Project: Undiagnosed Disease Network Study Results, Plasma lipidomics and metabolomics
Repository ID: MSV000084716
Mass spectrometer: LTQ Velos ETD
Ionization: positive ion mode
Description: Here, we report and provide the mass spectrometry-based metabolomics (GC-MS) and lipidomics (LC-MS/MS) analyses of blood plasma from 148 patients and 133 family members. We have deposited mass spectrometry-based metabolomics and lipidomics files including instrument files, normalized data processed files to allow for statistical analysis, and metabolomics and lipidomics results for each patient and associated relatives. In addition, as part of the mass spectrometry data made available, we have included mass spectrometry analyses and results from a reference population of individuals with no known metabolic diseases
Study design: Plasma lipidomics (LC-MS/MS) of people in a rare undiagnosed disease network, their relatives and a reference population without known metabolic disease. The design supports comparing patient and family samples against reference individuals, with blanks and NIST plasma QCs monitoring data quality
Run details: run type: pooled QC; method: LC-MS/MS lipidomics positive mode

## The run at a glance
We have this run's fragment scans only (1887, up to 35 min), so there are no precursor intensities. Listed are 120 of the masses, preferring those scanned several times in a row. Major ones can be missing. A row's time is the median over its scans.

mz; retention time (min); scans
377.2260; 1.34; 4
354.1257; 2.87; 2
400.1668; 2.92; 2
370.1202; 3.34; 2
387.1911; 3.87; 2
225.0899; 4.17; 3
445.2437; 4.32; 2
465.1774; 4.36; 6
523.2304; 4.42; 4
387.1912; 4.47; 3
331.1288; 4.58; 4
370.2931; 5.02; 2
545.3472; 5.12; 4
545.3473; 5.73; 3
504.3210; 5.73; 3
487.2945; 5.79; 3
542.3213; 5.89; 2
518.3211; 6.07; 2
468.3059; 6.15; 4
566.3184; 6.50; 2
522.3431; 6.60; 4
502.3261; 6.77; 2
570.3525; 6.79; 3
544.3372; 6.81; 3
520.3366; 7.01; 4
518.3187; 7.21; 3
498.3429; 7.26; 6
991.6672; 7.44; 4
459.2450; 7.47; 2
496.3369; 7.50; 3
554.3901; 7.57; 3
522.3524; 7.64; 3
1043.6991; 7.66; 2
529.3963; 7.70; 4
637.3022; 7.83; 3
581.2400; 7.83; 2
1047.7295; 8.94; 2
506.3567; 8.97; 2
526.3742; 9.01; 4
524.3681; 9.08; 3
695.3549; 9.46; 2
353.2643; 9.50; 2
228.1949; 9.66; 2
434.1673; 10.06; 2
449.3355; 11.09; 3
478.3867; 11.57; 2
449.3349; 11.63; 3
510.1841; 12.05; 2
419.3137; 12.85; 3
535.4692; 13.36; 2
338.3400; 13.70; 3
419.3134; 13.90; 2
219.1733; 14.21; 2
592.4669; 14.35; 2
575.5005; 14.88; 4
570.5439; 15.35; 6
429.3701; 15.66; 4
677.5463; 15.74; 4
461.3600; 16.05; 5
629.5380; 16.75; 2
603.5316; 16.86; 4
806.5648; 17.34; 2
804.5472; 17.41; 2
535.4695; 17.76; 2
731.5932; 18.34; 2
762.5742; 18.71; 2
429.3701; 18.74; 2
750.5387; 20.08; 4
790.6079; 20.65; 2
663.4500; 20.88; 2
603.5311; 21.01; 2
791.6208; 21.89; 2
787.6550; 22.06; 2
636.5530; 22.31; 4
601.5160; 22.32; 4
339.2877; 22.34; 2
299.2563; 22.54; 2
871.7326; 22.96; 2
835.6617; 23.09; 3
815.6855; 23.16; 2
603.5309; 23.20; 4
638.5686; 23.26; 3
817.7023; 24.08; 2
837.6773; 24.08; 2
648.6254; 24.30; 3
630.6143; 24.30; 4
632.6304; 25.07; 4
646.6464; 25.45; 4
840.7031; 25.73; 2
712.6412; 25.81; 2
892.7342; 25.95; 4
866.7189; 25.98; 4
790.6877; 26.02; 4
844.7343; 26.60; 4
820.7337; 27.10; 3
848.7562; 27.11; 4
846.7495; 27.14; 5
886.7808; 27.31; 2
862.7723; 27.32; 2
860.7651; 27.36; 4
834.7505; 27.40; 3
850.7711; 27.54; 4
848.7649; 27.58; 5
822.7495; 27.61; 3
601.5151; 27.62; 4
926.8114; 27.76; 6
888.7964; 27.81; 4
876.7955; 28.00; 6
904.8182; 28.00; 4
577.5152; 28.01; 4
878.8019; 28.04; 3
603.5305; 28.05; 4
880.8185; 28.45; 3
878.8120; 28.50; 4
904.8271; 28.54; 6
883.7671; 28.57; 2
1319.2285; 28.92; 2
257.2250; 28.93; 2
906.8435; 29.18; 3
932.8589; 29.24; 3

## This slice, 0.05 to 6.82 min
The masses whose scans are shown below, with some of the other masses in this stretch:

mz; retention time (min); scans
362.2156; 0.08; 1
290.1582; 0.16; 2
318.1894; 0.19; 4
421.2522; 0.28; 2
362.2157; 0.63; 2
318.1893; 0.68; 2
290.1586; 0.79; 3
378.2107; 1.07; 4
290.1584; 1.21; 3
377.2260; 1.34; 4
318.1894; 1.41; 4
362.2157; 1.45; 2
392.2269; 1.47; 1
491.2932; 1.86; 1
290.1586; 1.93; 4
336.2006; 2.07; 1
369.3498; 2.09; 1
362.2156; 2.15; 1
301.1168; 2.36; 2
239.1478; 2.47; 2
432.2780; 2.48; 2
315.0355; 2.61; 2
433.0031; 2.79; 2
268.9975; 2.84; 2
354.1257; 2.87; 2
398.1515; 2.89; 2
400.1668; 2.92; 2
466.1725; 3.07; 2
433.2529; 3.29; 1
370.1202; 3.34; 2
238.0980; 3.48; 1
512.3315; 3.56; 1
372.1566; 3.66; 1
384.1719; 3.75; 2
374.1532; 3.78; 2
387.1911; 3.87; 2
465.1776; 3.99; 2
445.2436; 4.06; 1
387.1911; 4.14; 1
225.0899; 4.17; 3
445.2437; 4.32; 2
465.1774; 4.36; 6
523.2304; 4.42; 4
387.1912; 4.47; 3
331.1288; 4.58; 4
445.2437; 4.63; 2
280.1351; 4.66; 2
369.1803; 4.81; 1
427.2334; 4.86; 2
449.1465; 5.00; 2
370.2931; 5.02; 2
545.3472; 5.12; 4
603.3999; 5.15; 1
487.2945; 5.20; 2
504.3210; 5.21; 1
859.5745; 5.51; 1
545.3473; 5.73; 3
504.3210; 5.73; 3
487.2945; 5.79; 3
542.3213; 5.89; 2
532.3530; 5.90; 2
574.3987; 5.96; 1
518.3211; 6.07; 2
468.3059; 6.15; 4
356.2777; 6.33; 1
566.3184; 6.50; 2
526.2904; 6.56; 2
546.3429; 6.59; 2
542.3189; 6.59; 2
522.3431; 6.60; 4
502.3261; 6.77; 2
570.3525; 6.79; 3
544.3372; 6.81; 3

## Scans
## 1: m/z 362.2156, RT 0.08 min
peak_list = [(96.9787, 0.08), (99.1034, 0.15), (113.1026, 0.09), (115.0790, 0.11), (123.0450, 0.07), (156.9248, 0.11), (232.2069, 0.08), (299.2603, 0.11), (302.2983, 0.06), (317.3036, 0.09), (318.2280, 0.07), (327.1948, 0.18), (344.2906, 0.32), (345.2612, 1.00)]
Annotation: Composition C17H32NO7+; not identified further. A better scan would help confirm this. Some main peaks are unassigned, so the spectrum may be mixed.

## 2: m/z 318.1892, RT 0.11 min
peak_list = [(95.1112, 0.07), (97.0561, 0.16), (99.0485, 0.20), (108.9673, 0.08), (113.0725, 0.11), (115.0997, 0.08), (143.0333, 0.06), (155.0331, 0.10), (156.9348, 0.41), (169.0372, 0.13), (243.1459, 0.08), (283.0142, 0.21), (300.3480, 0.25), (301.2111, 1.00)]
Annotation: Composition C15H28NO6+; not identified further. A better scan would help confirm this. Some main peaks are unassigned, so the spectrum may be mixed.

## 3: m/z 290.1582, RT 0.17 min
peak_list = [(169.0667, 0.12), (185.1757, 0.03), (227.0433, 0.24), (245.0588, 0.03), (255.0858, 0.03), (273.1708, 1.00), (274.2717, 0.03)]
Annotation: Composition C13H24NO6+; not identified further. A better scan would help confirm this. Some main peaks are unassigned, so the spectrum may be mixed.

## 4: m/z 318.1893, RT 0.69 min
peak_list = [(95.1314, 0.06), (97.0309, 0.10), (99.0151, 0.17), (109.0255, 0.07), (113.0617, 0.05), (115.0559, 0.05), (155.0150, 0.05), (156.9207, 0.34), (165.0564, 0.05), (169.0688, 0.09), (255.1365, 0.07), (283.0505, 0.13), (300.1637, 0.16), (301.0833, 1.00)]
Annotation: Composition C15H28NO6+; not identified further. A better scan would help confirm this. Some main peaks are unassigned, so the spectrum may be mixed.

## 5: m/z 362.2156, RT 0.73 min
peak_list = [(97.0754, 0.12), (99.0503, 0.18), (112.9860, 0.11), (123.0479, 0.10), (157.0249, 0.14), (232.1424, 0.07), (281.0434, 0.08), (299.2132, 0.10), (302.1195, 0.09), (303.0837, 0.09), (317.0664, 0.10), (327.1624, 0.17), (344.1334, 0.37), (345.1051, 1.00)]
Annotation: Composition C17H32NO7+; not identified further. A better scan would help confirm this. Some main peaks are unassigned, so the spectrum may be mixed.

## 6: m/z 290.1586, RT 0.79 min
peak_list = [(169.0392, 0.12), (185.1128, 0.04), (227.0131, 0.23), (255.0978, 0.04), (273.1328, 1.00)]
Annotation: C13H24NO6+; most likely C13H20O6 as [M+NH4]+. No structure assigned. A better scan would help confirm this. Confidence 0.86.
Structure candidates for C13H20O6 [M+NH4]+, most likely first: 6,8-dioxotridecanedioic acid, O=C(O)CCCCC(=O)CC(=O)CCCCC(=O)O: 4% | CCC1CC(=O)OC(C)CC(=O)OC(C)CC(=O)O1: 3% | CC(C)(CC(=O)CC(=O)CC(C)(C)C(=O)O)C(=O)O (in silico): 3% | not listed: 90%
Annotated peaks: 273.1328: C13H21O6+ (loss of NH3)

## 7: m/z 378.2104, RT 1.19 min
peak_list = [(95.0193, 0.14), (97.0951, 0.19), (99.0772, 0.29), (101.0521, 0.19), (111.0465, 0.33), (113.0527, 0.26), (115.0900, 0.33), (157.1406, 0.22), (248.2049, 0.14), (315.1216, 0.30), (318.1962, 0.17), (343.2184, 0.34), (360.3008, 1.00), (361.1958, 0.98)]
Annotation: Ion formula probably C17H32NO8+. A better scan would help confirm this. Some main peaks are unassigned, so the spectrum may be mixed.

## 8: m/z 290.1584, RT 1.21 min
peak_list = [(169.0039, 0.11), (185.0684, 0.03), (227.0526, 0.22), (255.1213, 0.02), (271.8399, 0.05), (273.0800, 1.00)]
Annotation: Composition C13H24NO6+; not identified further. A better scan would help confirm this. Some main peaks are unassigned, so the spectrum may be mixed.

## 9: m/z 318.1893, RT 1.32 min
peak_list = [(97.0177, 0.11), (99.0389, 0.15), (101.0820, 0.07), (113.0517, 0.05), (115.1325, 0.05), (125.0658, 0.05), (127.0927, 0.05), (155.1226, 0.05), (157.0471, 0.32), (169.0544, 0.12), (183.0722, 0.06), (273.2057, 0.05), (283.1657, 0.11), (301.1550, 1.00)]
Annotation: Composition C15H28NO6+; not identified further. A better scan would help confirm this. Some main peaks are unassigned, so the spectrum may be mixed.

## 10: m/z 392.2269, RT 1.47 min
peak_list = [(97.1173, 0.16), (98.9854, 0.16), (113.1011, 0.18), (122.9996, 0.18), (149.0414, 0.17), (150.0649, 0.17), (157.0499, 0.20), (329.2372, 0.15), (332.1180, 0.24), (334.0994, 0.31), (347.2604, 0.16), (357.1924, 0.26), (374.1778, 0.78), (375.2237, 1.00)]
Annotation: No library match. Formula: undetermined. Small ions: 157.0499 C8H5N4+.

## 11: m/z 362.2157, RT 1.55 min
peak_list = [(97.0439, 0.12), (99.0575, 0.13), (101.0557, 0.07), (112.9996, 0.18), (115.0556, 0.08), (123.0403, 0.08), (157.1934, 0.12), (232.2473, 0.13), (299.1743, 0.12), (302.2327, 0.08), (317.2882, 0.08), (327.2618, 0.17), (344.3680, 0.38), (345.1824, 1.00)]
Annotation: Composition C17H32NO7+; not identified further. A better scan would help confirm this. Some main peaks are unassigned, so the spectrum may be mixed.

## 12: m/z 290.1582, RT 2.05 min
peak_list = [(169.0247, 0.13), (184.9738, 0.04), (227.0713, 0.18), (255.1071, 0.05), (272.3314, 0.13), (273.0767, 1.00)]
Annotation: Composition C13H24NO6+; not identified further. A better scan would help confirm this. Some main peaks are unassigned, so the spectrum may be mixed.

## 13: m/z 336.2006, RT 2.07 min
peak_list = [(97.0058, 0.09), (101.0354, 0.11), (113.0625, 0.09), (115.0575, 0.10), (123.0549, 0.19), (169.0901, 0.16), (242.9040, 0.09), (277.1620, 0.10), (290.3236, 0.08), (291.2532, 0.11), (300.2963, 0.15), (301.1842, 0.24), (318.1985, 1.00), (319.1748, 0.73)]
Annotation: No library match. Formula: undetermined. Losses from the precursor: NH3 to 319.1748. Small ions: 123.0549 C6H7N2O+.

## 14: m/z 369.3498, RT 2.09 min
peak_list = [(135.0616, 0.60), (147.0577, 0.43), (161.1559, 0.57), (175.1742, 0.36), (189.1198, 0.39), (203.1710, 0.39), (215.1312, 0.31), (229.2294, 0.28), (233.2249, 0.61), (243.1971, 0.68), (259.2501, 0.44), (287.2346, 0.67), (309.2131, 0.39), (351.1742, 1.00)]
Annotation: Composition C27H45+; not identified further. A better scan would help confirm this. Some main peaks are unassigned, so the spectrum may be mixed.

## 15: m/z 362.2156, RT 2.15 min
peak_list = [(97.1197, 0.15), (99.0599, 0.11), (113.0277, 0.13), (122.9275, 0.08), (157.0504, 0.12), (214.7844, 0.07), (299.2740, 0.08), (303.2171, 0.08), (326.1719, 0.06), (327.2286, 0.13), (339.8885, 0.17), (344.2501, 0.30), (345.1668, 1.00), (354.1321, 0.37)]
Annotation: Composition C17H32NO7+; not identified further. A better scan would help confirm this. Some main peaks are unassigned, so the spectrum may be mixed.

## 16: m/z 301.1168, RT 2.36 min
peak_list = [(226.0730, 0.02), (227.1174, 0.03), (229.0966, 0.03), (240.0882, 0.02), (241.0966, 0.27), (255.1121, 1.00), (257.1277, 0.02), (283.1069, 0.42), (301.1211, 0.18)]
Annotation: C16H17N2O4+; most likely C16H16N2O4 as [M+H]+. No structure assigned. Confidence 0.86.
Structure candidates for C16H16N2O4 [M+H]+, most likely first: C=CC1=C(C)C(=CC2=C(C)C(=CCC(=O)O)C(=O)N2)NC1=O (in silico): 5% | C=CC1=C(C)C(=O)NC1=CC1=C(C)C(=CCC(=O)O)C(=O)N1 (in silico): 5% | not listed: 90%
Annotated peaks: 241.0966: C14H13N2O2+ (loss of C2H4O2) | 255.1121: C15H15N2O2+ (loss of CH2O2) | 283.1069: C16H15N2O3+ (loss of H2O)

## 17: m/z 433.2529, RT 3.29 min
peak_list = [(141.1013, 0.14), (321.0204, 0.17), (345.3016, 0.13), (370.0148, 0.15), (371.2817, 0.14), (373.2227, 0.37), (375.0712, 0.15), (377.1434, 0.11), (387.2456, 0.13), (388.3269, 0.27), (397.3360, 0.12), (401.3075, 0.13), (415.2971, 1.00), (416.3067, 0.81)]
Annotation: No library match. Formula: undetermined. Small ions: 141.1013 C7H13N2O+.

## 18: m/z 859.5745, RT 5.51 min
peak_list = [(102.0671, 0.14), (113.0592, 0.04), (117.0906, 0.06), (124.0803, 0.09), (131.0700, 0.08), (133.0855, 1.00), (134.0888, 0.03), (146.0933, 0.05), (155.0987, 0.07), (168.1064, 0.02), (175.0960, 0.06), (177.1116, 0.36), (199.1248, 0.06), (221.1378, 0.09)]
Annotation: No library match. Formula: undetermined. Small ions: 133.0855 C6H13O3+, 131.0700 C6H11O3+, 117.0906 C6H13O2+.

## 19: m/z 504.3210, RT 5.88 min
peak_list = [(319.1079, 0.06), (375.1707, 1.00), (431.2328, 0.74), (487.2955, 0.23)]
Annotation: Ion formula probably C29H47NO4P+. Confidence 0.59.
Structure candidates for C29H43O4P [M+NH4]+, most likely first: CC(C)(C)c1cc2c(c(C(C)(C)C)c1)OP(=O)(O)Oc1c(cc(C(C)(C)C)cc1C(C)(C)C)C2: 47% | not listed: 53%
Annotated peaks: 319.1079: C17H20O4P+ | 375.1707: C21H28O4P+ | 431.2328: C25H36O4P+ (loss of C4H11N) | 487.2955: C29H44O4P+ (loss of NH3)

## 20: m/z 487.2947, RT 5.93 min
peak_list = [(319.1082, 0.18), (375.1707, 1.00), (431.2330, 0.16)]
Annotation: Tentatively CC(C)(C)c1cc2c(c(C(C)(C)C)c1)OP(=O)(O)Oc1c(cc(C(C)(C)C)cc1C(C)(C)C)C2 (C29H43O4P, [M+H]+). Confidence 0.54. Likely class: Organic phosphoric acids and derivatives.
Structure candidates for C29H43O4P [M+H]+, most likely first: CC(C)(C)c1cc2c(c(C(C)(C)C)c1)OP(=O)(O)Oc1c(cc(C(C)(C)C)cc1C(C)(C)C)C2: 54% | CC(C)(C)c1ccc2c(C(C)(C)C)c1Cc1c(C(C)(C)C)ccc(c1C(C)(C)C)OP(=O)(O)O2: 4% | COP1(=O)Oc2c(cc(C(C)(C)C)cc2C(C)(C)C)-c2cc(C(C)(C)C)cc(C(C)(C)C)c2O1: 4% | CC(C)(C)c1cc2c(c(C(C)(C)C)c1)Cc1c(cc(C(C)(C)C)cc1C(C)(C)C)OP(=O)(O)O2: 4% | not listed: 34%
Annotated peaks: 319.1082: C17H20O4P+ | 375.1707: C21H28O4P+ | 431.2330: C25H36O4P+ (loss of C4H8)

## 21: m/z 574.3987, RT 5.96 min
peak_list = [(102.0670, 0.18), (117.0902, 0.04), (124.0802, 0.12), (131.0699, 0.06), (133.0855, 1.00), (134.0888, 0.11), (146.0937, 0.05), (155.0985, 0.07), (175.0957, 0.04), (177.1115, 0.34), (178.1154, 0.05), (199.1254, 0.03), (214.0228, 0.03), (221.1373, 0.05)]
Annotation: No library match. Formula: undetermined. Small ions: 133.0855 C6H13O3+, 131.0699 C6H11O3+.

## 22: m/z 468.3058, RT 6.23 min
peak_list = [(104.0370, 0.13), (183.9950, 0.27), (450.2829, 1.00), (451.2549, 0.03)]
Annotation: Composition C22H47NO7P+; not identified further. A better scan would help confirm this. Some main peaks are unassigned, so the spectrum may be mixed.

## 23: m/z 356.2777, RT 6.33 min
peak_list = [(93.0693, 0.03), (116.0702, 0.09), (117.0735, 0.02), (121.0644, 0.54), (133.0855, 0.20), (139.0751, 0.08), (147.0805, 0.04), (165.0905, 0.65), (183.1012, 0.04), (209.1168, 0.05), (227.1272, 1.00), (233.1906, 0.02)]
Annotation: Tentatively CC(C)(C)CC(C)(C)c1ccc(OCCOCCOCCO)cc1 (C20H34O4, [M+NH4]+). Confidence 0.65. Likely class: Benzene and substituted derivatives.
Structure candidates for C20H34O4 [M+NH4]+, most likely first: CC(C)(C)CC(C)(C)c1ccc(OCCOCCOCCO)cc1: 65% | CCCCCC(C)(C)c1ccc(OCCOCCOCCO)cc1: 6% | not listed: 29%
Annotated peaks: 121.0644: C8H9O+ | 139.0751: C8H11O2+ | 165.0905: C10H13O2+ | 183.1012: C10H15O3+ | 227.1272: C12H19O4+

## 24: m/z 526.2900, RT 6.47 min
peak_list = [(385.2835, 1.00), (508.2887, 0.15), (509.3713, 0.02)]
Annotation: Composition C27H45NO7P+; not identified further. A better scan would help confirm this.

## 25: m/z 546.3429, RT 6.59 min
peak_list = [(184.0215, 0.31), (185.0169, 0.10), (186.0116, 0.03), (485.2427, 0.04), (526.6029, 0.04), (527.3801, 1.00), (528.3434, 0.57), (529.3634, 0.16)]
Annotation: Ion formula probably C28H51NO7P+. The selected precursor is its M+2 isotope peak.

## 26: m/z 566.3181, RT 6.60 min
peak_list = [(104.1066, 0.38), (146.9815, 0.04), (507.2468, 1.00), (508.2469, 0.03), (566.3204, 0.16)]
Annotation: Probably LPC 20:4, C28H50NO7P, as [M+Na]+. Confidence 0.89.
Annotated peaks: 104.1066: C5H14NO+ | 507.2468: C25H41NaO7P+ (loss of C3H9N) | 566.3204: precursor

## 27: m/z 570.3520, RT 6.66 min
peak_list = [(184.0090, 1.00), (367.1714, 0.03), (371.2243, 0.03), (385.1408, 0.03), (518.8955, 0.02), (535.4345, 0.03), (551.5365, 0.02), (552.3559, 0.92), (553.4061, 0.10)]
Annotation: Composition C30H53NO7P+; not identified further. A better scan would help confirm this. Some main peaks are unassigned, so the spectrum may be mixed.

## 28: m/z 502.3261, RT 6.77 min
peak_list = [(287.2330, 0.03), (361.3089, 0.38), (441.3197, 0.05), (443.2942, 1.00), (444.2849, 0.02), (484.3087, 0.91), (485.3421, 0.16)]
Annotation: Ion formula probably C26H49NO6P+. A better scan would help confirm this.

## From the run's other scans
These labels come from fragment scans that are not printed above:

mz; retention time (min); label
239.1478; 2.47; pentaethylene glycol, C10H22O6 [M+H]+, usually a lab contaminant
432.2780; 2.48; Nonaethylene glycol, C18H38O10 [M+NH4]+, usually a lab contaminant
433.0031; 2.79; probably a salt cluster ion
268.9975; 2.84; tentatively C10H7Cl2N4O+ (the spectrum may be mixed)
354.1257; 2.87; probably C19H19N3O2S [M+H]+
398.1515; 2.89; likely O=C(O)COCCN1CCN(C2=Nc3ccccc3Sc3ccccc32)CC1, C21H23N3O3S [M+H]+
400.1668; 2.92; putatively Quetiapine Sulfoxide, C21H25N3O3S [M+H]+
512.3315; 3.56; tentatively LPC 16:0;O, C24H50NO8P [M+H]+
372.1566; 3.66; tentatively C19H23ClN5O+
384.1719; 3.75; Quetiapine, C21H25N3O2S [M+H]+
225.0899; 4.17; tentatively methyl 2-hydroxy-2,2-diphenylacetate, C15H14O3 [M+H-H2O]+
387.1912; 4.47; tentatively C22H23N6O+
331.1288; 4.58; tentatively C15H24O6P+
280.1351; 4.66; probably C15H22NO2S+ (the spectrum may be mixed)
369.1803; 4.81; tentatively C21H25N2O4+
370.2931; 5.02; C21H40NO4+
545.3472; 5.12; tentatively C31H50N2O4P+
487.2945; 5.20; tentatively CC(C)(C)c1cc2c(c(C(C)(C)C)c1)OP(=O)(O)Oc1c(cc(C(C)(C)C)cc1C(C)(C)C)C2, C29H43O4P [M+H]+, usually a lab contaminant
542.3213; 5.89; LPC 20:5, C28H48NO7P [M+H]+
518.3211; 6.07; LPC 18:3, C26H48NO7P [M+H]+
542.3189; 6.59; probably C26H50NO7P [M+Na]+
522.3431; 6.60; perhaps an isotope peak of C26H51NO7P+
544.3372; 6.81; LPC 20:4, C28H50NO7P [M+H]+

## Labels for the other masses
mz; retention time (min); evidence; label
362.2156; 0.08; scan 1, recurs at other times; probably C17H32NO7+ (the spectrum may be mixed) (perhaps background, or a peak's tail)
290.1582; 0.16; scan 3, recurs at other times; probably C13H24NO6+ (the spectrum may be mixed) (perhaps background, or a peak's tail)
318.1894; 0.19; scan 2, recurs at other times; probably C15H28NO6+ (the spectrum may be mixed) (perhaps background, or a peak's tail)
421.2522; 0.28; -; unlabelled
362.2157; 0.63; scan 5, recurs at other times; probably C17H32NO7+ (the spectrum may be mixed) (perhaps background, or a peak's tail)
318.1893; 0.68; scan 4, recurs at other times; probably C15H28NO6+ (the spectrum may be mixed) (perhaps background, or a peak's tail)
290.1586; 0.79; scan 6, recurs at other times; probably C13H20O6 [M+NH4]+ (perhaps background, or a peak's tail)
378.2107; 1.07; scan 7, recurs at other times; tentatively C17H32NO8+ (the spectrum may be mixed) (perhaps background, or a peak's tail)
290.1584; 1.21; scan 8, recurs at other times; probably C13H24NO6+ (the spectrum may be mixed) (perhaps background, or a peak's tail)
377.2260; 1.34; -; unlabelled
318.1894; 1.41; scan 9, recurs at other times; probably C15H28NO6+ (the spectrum may be mixed) (perhaps background, or a peak's tail)
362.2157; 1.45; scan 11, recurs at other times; probably C17H32NO7+ (the spectrum may be mixed) (perhaps background, or a peak's tail)
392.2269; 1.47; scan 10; unlabelled
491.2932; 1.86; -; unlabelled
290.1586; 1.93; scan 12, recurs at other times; probably C13H24NO6+ (the spectrum may be mixed) (perhaps background, or a peak's tail)
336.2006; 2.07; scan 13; unlabelled
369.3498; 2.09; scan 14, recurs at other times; probably C27H45+ (the spectrum may be mixed) (perhaps background, or a peak's tail)
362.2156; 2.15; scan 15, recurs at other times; probably C17H32NO7+ (the spectrum may be mixed) (perhaps background, or a peak's tail)
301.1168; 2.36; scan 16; probably C16H16N2O4 [M+H]+
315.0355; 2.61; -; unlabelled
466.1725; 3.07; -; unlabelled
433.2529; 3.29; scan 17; unlabelled
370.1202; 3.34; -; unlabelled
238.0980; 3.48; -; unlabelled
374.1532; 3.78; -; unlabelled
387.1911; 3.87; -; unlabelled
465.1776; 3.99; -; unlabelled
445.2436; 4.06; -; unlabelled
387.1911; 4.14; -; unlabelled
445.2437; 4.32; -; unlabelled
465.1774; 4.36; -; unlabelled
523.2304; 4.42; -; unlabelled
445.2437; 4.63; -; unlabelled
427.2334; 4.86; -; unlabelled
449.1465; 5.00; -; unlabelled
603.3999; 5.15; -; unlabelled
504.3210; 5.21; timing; probably [M+NH4]+ of the molecule that gives 487.2945 (C29H43O4P), usually a lab contaminant
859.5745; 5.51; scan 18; unlabelled
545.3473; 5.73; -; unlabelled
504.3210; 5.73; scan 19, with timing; probably [M+NH4]+ of the molecule that gives 487.2945 (C29H43O4P), usually a lab contaminant
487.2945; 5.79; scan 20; tentatively CC(C)(C)c1cc2c(c(C(C)(C)C)c1)OP(=O)(O)Oc1c(cc(C(C)(C)C)cc1C(C)(C)C)C2, C29H43O4P [M+H]+, usually a lab contaminant
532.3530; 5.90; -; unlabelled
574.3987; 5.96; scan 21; unlabelled
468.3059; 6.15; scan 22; probably C22H47NO7P+ (the spectrum may be mixed)
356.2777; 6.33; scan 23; tentatively CC(C)(C)CC(C)(C)c1ccc(OCCOCCOCCO)cc1, C20H34O4 [M+NH4]+, usually a lab contaminant
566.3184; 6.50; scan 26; likely LPC 20:4, C28H50NO7P [M+Na]+
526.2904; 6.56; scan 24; probably C27H45NO7P+
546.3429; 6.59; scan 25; perhaps an isotope peak of C28H51NO7P+
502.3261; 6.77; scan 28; tentatively C26H49NO6P+
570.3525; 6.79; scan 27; probably C30H53NO7P+ (the spectrum may be mixed)

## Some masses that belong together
- At 5.20 min, 2 masses probably come from one molecule, tentatively CC(C)(C)c1cc2c(c(C(C)(C)C)c1)OP(=O)(O)Oc1c(cc(C(C)(C)C)cc1C(C)(C)C)C2 (C29H43O4P), usually a lab contaminant: 487.2945 [M+H]+ and 504.3210 [M+NH4]+.
- At 5.79 min, 2 masses probably come from one molecule, tentatively CC(C)(C)c1cc2c(c(C(C)(C)C)c1)OP(=O)(O)Oc1c(cc(C(C)(C)C)cc1C(C)(C)C)C2 (C29H43O4P), usually a lab contaminant: 487.2945 [M+H]+ and 504.3210 [M+NH4]+.